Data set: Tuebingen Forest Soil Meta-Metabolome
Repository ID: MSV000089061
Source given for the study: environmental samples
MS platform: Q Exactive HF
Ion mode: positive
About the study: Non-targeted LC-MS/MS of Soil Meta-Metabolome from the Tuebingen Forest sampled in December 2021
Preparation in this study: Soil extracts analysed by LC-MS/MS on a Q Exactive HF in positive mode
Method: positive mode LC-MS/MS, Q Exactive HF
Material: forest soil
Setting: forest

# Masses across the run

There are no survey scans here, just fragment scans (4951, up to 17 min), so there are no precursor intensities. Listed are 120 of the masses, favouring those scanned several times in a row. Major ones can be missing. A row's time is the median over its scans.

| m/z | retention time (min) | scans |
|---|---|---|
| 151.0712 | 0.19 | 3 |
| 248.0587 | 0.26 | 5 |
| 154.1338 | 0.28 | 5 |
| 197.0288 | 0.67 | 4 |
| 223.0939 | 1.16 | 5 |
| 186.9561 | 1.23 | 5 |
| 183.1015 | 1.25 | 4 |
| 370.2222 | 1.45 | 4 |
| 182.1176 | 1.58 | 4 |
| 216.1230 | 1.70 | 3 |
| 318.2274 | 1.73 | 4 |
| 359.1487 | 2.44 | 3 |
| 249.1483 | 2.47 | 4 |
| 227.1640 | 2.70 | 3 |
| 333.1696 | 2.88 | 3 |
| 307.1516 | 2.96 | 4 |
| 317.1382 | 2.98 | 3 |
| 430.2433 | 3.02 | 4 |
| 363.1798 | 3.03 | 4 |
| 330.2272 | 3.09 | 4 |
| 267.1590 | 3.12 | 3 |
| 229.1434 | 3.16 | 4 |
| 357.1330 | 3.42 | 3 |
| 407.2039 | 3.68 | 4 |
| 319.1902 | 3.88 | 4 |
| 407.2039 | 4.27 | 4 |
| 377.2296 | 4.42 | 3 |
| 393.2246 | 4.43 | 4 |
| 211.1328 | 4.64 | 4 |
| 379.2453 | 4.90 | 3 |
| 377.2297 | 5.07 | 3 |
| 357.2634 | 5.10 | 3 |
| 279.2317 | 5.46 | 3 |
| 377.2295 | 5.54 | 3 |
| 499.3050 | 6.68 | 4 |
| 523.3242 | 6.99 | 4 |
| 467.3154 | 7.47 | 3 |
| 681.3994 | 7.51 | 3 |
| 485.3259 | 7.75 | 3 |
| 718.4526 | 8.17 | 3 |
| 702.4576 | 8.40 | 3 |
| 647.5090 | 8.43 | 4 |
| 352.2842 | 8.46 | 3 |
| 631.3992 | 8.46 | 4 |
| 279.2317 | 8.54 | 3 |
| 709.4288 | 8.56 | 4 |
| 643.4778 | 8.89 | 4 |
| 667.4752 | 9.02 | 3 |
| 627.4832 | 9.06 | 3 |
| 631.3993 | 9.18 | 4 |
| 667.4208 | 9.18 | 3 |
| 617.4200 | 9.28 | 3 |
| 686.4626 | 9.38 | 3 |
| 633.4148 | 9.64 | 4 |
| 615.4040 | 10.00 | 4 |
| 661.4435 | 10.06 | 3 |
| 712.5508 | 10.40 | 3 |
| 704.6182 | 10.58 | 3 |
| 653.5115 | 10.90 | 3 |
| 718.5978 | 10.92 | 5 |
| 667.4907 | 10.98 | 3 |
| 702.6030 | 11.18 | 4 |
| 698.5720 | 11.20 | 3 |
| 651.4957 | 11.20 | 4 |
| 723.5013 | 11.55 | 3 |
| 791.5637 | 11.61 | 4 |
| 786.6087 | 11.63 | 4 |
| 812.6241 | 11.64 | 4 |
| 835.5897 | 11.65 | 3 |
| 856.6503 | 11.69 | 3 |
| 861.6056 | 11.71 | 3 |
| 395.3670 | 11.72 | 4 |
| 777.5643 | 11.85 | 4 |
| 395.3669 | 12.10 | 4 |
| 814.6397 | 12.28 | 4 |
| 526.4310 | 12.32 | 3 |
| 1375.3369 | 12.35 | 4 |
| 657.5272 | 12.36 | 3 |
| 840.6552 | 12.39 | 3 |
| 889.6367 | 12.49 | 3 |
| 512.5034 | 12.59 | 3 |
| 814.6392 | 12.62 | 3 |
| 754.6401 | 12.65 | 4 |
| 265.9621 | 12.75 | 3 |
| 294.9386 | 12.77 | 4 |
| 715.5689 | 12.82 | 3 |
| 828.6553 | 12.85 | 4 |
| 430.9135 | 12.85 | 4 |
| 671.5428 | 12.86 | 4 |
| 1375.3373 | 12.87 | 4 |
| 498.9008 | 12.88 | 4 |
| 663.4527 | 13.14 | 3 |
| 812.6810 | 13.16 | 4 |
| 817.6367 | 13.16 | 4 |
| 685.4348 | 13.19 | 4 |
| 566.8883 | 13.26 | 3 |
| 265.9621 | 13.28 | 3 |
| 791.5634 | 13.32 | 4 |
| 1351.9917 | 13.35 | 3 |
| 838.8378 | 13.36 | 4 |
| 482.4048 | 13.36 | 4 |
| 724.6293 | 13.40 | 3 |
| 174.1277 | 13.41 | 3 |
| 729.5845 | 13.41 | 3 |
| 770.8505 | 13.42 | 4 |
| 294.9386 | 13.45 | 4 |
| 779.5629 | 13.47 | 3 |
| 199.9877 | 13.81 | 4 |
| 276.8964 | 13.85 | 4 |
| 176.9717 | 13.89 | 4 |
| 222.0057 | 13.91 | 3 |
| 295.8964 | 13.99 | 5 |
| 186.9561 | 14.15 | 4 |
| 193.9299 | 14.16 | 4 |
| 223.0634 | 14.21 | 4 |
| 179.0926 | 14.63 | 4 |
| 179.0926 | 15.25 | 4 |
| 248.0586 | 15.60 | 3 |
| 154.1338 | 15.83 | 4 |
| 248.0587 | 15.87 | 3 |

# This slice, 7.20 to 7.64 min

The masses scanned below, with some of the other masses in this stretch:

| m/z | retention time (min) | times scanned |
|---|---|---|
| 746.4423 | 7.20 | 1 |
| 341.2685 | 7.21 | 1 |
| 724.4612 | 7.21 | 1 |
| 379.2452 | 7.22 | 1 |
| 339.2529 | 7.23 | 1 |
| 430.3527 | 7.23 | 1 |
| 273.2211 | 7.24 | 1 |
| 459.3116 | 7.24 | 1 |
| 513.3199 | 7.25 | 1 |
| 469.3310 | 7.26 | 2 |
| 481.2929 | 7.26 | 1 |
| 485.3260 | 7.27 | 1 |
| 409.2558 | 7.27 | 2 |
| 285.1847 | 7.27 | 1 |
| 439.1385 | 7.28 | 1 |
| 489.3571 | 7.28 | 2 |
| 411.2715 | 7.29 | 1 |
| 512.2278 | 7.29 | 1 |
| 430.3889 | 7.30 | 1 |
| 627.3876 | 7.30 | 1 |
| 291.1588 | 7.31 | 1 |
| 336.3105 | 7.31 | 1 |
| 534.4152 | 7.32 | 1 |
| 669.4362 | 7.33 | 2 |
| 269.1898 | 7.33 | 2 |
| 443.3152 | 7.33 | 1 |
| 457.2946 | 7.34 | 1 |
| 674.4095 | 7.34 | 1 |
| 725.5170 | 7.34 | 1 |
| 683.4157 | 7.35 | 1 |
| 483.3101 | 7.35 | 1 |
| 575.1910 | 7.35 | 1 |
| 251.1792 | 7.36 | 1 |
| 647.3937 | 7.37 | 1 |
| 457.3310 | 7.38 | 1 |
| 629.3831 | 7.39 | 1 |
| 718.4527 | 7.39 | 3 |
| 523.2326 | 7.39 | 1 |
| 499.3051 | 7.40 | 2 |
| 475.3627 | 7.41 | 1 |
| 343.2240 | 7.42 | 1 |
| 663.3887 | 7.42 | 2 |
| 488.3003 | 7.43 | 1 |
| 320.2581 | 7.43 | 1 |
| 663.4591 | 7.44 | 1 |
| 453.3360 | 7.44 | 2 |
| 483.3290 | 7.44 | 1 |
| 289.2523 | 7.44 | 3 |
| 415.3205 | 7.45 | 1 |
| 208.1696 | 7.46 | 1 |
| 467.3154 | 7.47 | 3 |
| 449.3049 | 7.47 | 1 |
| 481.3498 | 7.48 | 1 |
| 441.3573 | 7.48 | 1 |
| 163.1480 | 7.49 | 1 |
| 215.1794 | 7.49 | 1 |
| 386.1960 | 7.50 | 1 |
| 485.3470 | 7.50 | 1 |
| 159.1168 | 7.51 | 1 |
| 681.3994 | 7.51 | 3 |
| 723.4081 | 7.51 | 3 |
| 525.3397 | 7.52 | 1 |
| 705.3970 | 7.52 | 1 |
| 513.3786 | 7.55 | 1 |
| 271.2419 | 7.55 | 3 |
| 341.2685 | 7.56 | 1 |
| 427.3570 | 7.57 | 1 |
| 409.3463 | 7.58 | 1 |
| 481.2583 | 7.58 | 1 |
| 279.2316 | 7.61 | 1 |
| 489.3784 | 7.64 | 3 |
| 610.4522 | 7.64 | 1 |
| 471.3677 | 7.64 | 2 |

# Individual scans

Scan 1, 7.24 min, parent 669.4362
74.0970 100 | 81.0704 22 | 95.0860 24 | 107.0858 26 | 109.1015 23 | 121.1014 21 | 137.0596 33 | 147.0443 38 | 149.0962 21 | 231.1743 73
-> Tentative composition C40H61O8+. (p = 0.77).
Peaks: 231.1743 C16H23O+; 147.0443 C9H7O2+; 137.0596 C8H9O2+; 109.1015 C8H13+; 107.0858 C8H11+; 95.0860 C7H11+; 81.0704 C6H9+

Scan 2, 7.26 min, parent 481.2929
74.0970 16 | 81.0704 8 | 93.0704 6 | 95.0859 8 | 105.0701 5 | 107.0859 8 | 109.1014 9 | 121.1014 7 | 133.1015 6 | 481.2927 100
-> Ion formula C28H42NaO5+; adduct and structure open. Another ion of the same compound would help confirm this. (p = 0.91).
Peaks: 481.2927 C28H42NaO5+ (precursor); 109.1014 C8H13+; 107.0859 C8H11+; 105.0701 C8H9+; 95.0859 C7H11+; 93.0704 C7H9+; 81.0704 C6H9+

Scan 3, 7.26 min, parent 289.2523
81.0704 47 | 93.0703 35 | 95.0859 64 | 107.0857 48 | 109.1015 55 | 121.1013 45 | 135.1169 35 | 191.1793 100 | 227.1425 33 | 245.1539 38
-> Ion formula C20H33O+; adduct and structure open. (p = 1.00).
Peaks: 191.1793 C14H23+; 109.1015 C8H13+; 107.0857 C8H11+; 95.0859 C7H11+; 93.0703 C7H9+; 81.0704 C6H9+

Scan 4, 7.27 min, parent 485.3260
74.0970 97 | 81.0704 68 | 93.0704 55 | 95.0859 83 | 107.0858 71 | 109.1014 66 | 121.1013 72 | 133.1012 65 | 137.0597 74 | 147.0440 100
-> Ion formula C30H45O5+; adduct and structure open. (p = 0.99).
Peaks: 147.0440 C9H7O2+; 137.0597 C8H9O2+; 109.1014 C8H13+; 107.0858 C8H11+; 95.0859 C7H11+; 93.0704 C7H9+; 81.0704 C6H9+

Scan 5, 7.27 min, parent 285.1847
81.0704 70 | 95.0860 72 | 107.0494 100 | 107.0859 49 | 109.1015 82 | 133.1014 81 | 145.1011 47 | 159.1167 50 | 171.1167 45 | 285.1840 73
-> Ion formula C19H25O2+; adduct and structure open. (p = 1.00).
Peaks: 285.1840 C19H25O2+ (precursor); 109.1015 C8H13+; 107.0859 C8H11+; 107.0494 C7H7O+; 95.0860 C7H11+; 81.0704 C6H9+

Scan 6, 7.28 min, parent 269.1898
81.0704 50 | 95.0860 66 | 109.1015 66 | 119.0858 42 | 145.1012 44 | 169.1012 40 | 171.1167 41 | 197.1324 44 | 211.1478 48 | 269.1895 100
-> Ion formula C19H25O+; adduct and structure open. Possibly formed in the source. (p = 1.00).
Peaks: 269.1895 C19H25O+ (precursor); 211.1478 C16H19+; 197.1324 C15H17+; 169.1012 C13H13+; 119.0858 C9H11+; 109.1015 C8H13+; 95.0860 C7H11+; 81.0704 C6H9+

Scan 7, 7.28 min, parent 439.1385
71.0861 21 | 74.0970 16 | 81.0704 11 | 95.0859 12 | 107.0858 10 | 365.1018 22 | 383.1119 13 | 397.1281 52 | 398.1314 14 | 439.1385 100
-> Tentatively Kotanin, COc1cc(C)c2c(OC)cc(=O)oc2c1-c1c(OC)cc(C)c2c(OC)cc(=O)oc12 (C24H22O8, [M+H]+). (p = 0.52).
Ranked candidates for C24H22O8 [M+H]+: Kotanin, COc1cc(C)c2c(OC)cc(=O)oc2c1-c1c(OC)cc(C)c2c(OC)cc(=O)oc12, p=52%; COc1cc2oc(=O)cc(OC)c2c(C)c1-c1c(OC)cc(C)c2c(OC)cc(=O)oc12, p=13%; Isokotanin A, COc1cc2oc(=O)cc(OC)c2c(C)c1-c1c(OC)cc2oc(=O)cc(OC)c2c1C, p=3%; not listed, p=32%
Peaks: 439.1385 C24H23O8+ (precursor); 397.1281 C22H21O7+; 383.1119 C21H19O7+; 365.1018 C21H17O6+; 107.0858 C8H11+; 95.0859 C7H11+; 81.0704 C6H9+; 71.0861 C5H11+

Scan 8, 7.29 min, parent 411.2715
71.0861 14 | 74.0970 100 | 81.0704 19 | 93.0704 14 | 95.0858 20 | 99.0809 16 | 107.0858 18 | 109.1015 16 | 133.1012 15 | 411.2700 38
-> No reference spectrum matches. No formula scored well. Small ions: 109.1015 C8H13+, 107.0858 C8H11+, 99.0809 C6H11O+, 95.0858 C7H11+, 93.0704 C7H9+, 81.0704 C6H9+, 71.0861 C5H11+.

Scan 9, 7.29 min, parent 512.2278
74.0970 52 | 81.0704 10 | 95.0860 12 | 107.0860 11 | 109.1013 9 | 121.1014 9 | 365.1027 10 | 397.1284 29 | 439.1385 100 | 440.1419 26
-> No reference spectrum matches. No formula scored well. Small ions: 109.1013 C8H13+, 107.0860 C8H11+, 95.0860 C7H11+, 81.0704 C6H9+.

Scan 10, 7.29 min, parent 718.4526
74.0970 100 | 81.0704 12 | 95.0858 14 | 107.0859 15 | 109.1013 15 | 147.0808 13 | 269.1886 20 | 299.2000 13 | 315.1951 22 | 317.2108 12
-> Tentative composition C40H64NO10+. Another ion of the same compound would help confirm this. (p = 0.61).
Peaks: 317.2108 C20H29O3+; 315.1951 C20H27O3+; 299.2000 C20H27O2+; 147.0808 C10H11O+; 109.1013 C8H13+; 107.0859 C8H11+; 95.0858 C7H11+; 81.0704 C6H9+; 74.0970 C4H12N+

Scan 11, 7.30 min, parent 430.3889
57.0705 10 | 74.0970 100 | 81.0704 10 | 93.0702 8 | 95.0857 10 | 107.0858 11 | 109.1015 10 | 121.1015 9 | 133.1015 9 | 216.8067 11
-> Tentative composition C25H52NO4+. This spectrum alone may not be enough to confirm it. (p = 0.75).
Ranked candidates for C25H52NO4 [M]+: bis(2-hydroxyethyl)-methyl-(2-octadecanoyloxyethyl)azanium, CCCCCCCCCCCCCCCCCC(=O)OCC[N+](C)(CCO)CCO, p=23%; not listed, p=77%
Peaks: 109.1015 C8H13+; 107.0858 C8H11+; 95.0857 C7H11+; 93.0702 C7H9+; 81.0704 C6H9+; 74.0970 C4H12N+; 57.0705 C4H9+

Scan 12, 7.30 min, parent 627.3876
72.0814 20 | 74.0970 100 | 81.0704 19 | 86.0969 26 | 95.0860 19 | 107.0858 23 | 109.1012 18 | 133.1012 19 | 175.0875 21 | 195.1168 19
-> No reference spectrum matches. No formula scored well. Small ions: 109.1012 C8H13+, 107.0858 C8H11+, 95.0860 C7H11+, 86.0969 C5H12N+, 81.0704 C6H9+, 74.0970 C4H12N+. Often a marker: 86.0969 (leucine or isoleucine immonium); isomers are possible.

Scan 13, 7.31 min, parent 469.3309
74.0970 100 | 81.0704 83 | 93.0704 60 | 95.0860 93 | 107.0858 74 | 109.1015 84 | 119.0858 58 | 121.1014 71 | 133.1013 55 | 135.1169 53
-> Ion formula C30H45O4+; adduct and structure open. (p = 1.00). Likely class: Prenol lipids.
Peaks: 119.0858 C9H11+; 109.1015 C8H13+; 107.0858 C8H11+; 95.0860 C7H11+; 93.0704 C7H9+; 81.0704 C6H9+

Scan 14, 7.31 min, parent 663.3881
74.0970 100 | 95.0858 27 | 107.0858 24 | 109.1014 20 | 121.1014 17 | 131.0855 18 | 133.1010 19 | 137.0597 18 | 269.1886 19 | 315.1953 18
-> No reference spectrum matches. No formula scored well. Small ions: 109.1014 C8H13+, 107.0858 C8H11+, 95.0858 C7H11+, 74.0970 C4H12N+.

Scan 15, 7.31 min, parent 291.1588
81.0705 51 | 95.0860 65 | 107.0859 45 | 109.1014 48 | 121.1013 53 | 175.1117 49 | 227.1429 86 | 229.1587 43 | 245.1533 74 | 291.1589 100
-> Ion formula C17H23O4+; adduct and structure open. (p = 0.98).
Peaks: 291.1589 C17H23O4+ (precursor); 245.1533 C16H21O2+; 229.1587 C16H21O+; 227.1429 C16H19O+; 175.1117 C12H15O+; 109.1014 C8H13+; 107.0859 C8H11+; 95.0860 C7H11+; 81.0705 C6H9+

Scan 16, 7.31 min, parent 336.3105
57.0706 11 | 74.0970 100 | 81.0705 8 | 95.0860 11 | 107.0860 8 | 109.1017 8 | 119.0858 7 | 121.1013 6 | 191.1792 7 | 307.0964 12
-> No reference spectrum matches. No formula scored well. Small ions: 119.0858 C9H11+, 109.1017 C8H13+, 107.0860 C8H11+, 95.0860 C7H11+.

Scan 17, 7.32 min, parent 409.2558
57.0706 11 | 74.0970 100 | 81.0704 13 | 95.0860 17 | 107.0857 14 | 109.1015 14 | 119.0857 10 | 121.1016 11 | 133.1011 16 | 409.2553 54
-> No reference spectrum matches. No formula scored well. Small ions: 119.0857 C9H11+, 109.1015 C8H13+, 107.0857 C8H11+, 95.0860 C7H11+, 81.0704 C6H9+.

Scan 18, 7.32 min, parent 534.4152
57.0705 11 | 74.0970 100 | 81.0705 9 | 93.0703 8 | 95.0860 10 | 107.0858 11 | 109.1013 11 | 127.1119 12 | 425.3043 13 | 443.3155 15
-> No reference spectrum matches. Candidate ion formulas, none certain: C32H56NO5+, score 0.52. Assuming C32H56NO5+: fragment formulas: 127.1119 C8H15O+, 109.1013 C8H13+, 107.0858 C8H11+, 95.0860 C7H11+, 93.0703 C7H9+, 81.0705 C6H9+, 57.0705 C4H9+.

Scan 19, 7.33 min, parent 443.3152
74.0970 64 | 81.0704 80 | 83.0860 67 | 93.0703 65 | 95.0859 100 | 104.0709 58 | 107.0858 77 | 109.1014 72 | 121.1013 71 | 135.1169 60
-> Tentative composition C28H43O4+. (p = 0.74).
Peaks: 109.1014 C8H13+; 107.0858 C8H11+; 95.0859 C7H11+; 93.0703 C7H9+; 83.0860 C6H11+; 81.0704 C6H9+

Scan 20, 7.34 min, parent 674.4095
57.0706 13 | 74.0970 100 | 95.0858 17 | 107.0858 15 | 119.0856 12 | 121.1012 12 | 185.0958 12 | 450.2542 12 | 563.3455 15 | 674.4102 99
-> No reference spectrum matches. Candidate ion formulas, none certain: C34H60NO12+, score 0.34. Small ions: 119.0856 C9H11+, 107.0858 C8H11+, 95.0858 C7H11+, 74.0970 C4H12N+.

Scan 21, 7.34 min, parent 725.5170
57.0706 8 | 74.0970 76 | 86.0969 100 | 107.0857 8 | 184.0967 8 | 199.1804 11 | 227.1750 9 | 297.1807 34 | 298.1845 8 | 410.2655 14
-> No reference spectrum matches. No formula scored well. Small ions: 107.0857 C8H11+, 86.0969 C5H12N+. Often a marker: 86.0969 (leucine or isoleucine immonium); isomers are possible.

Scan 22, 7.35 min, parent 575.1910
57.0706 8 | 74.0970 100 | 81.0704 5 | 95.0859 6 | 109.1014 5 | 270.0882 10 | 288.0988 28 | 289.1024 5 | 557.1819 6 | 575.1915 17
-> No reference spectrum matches. No formula scored well. Small ions: 109.1014 C8H13+, 95.0859 C7H11+, 81.0704 C6H9+, 74.0970 C4H12N+.

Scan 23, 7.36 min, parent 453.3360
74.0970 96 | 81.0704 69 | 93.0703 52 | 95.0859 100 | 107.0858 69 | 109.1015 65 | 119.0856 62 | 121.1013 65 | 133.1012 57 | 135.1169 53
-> Ion formula C30H45O3+; adduct and structure open. (p = 1.00). Likely class: Prenol lipids.
Peaks: 119.0856 C9H11+; 109.1015 C8H13+; 107.0858 C8H11+; 95.0859 C7H11+; 93.0703 C7H9+; 81.0704 C6H9+

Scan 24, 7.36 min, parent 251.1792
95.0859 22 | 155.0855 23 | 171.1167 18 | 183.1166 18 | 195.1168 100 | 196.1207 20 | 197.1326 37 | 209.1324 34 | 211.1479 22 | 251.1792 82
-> Ion formula C19H23+; adduct and structure open. (p = 0.99).
Peaks: 251.1792 C19H23+ (precursor); 211.1479 C16H19+; 209.1324 C16H17+; 197.1326 C15H17+; 195.1168 C15H15+; 183.1166 C14H15+; 155.0855 C12H11+; 95.0859 C7H11+

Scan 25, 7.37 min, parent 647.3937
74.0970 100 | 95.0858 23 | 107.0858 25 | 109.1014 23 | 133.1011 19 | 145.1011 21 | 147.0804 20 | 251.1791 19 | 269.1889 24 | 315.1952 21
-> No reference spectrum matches. No formula scored well. Small ions: 109.1014 C8H13+, 107.0858 C8H11+, 95.0858 C7H11+, 74.0970 C4H12N+.

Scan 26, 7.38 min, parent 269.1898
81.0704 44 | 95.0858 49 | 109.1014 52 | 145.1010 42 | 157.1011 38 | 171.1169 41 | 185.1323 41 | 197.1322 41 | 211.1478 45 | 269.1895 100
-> Ion formula C19H25O+; adduct and structure open. (p = 1.00).
Peaks: 269.1895 C19H25O+ (precursor); 211.1478 C16H19+; 197.1322 C15H17+; 185.1323 C14H17+; 109.1014 C8H13+; 95.0858 C7H11+; 81.0704 C6H9+

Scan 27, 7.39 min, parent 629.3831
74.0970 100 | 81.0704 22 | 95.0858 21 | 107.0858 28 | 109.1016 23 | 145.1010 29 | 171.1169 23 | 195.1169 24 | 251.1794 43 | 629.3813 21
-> Ion formula C40H53O6+; adduct and structure open. Another ion of the same compound would help confirm this. (p = 0.92).
Peaks: 629.3813 C40H53O6+ (precursor); 251.1794 C19H23+; 195.1169 C15H15+; 109.1016 C8H13+; 107.0858 C8H11+; 95.0858 C7H11+; 81.0704 C6H9+

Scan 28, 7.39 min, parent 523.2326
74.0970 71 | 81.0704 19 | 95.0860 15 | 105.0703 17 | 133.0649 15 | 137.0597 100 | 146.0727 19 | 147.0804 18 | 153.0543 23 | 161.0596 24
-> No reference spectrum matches. No formula scored well. Small ions: 153.0543 C8H9O3+, 105.0703 C8H9+, 95.0860 C7H11+, 81.0704 C6H9+.

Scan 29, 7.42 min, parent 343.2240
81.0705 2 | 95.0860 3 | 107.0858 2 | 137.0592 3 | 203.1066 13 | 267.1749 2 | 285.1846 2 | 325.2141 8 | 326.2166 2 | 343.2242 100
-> Ion formula C20H32NaO3+; adduct and structure open. Another ion of the same compound would help confirm this. (p = 0.95).
Peaks: 343.2242 C20H32NaO3+ (precursor); 325.2141 C20H30NaO2+; 203.1066 C13H15O2+; 137.0592 C8H9O2+; 107.0858 C8H11+; 95.0860 C7H11+; 81.0705 C6H9+

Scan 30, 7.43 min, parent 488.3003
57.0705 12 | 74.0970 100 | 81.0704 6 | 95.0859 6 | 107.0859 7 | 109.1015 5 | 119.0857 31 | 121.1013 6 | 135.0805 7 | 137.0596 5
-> Ion formula C28H42NO6+; adduct and structure open. (p = 0.95).
Peaks: 137.0596 C8H9O2+; 135.0805 C9H11O+; 119.0857 C9H11+; 109.1015 C8H13+; 107.0859 C8H11+; 95.0859 C7H11+; 81.0704 C6H9+; 57.0705 C4H9+

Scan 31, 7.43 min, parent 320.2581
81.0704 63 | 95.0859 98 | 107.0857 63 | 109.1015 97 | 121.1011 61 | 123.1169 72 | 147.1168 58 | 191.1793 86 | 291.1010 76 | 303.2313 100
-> Likely formula C20H30O2 ([M+NH4]+, ion C20H34NO2+). (p = 0.98).
Peaks: 303.2313 C20H31O2+; 191.1793 C14H23+; 109.1015 C8H13+; 107.0857 C8H11+; 95.0859 C7H11+; 81.0704 C6H9+

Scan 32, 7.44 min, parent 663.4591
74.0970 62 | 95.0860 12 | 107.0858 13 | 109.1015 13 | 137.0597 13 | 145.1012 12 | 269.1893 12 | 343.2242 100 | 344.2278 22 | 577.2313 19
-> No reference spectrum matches. No formula scored well. Small ions: 109.1015 C8H13+, 107.0858 C8H11+, 95.0860 C7H11+.

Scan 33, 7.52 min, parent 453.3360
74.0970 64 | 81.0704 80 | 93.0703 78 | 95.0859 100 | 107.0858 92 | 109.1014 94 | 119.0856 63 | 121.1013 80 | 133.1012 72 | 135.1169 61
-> Ion formula C30H45O3+; adduct and structure open. (p = 1.00). Likely class: Prenol lipids.
Peaks: 119.0856 C9H11+; 109.1014 C8H13+; 107.0858 C8H11+; 95.0859 C7H11+; 93.0703 C7H9+; 81.0704 C6H9+

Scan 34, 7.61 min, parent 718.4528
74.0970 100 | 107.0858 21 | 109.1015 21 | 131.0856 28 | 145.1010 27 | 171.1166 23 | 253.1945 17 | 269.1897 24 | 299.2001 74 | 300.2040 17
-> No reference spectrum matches. No formula scored well. Small ions: 109.1015 C8H13+, 107.0858 C8H11+.

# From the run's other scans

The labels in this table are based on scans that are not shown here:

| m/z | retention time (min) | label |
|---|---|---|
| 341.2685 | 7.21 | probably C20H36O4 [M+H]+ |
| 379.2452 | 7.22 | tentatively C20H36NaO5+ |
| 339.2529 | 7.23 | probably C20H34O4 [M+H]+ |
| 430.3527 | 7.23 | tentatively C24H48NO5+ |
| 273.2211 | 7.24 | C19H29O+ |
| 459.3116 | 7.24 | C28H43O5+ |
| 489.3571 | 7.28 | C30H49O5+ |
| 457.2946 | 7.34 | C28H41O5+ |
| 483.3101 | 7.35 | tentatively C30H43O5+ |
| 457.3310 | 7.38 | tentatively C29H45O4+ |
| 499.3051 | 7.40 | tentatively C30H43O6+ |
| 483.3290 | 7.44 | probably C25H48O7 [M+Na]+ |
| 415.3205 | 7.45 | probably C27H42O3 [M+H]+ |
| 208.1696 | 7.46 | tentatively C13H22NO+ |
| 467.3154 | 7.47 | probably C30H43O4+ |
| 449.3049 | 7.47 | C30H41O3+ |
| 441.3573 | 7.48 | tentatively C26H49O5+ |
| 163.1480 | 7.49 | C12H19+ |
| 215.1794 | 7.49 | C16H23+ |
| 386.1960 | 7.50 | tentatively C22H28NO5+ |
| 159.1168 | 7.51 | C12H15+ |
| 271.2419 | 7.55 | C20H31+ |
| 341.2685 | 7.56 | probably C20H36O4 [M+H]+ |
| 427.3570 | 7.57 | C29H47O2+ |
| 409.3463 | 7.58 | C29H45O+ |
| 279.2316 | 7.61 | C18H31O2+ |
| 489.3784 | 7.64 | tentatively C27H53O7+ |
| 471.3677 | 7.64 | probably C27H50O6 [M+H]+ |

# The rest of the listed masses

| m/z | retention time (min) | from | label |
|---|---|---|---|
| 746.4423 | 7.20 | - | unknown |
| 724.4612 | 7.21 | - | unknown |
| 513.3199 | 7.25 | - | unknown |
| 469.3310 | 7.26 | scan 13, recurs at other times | C30H45O4+ (perhaps background, or a peak's tail) |
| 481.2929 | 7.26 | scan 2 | probably C28H42NaO5+ |
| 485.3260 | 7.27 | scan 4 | C30H45O5+ |
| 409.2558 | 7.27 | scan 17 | unknown |
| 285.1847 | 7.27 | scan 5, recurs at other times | C19H25O2+ (perhaps background, or a peak's tail) |
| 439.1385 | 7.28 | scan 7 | tentatively Kotanin, C24H22O8 [M+H]+ |
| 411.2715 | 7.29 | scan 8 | unknown |
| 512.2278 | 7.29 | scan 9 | unknown |
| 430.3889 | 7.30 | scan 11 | tentatively C25H52NO4+ |
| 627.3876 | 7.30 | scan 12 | unknown |
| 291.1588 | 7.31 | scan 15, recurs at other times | C17H23O4+ (perhaps background, or a peak's tail) |
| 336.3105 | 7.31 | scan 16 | unknown |
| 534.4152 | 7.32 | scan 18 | unknown |
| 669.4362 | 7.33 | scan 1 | tentatively C40H61O8+ |
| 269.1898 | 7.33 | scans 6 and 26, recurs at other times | C19H25O+ (perhaps background, or a peak's tail) |
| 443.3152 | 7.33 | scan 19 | tentatively C28H43O4+ |
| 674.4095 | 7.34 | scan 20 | unknown |
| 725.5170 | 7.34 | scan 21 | unknown |
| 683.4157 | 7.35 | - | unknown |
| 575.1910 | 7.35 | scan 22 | unknown |
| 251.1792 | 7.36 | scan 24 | C19H23+ |
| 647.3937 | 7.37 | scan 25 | unknown |
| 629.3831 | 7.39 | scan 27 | probably C40H53O6+ |
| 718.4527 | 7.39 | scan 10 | tentatively C40H64NO10+ |
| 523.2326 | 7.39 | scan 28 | unknown |
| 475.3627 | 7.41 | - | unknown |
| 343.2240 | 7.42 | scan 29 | probably C20H32NaO3+ |
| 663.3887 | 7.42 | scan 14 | unknown |
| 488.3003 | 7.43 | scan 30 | C28H42NO6+ |
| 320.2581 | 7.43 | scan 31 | probably C20H30O2 [M+NH4]+ |
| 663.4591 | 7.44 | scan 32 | unknown |
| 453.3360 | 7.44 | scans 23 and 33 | C30H45O3+ |
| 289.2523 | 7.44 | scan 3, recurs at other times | C20H33O+ (perhaps background, or a peak's tail) |
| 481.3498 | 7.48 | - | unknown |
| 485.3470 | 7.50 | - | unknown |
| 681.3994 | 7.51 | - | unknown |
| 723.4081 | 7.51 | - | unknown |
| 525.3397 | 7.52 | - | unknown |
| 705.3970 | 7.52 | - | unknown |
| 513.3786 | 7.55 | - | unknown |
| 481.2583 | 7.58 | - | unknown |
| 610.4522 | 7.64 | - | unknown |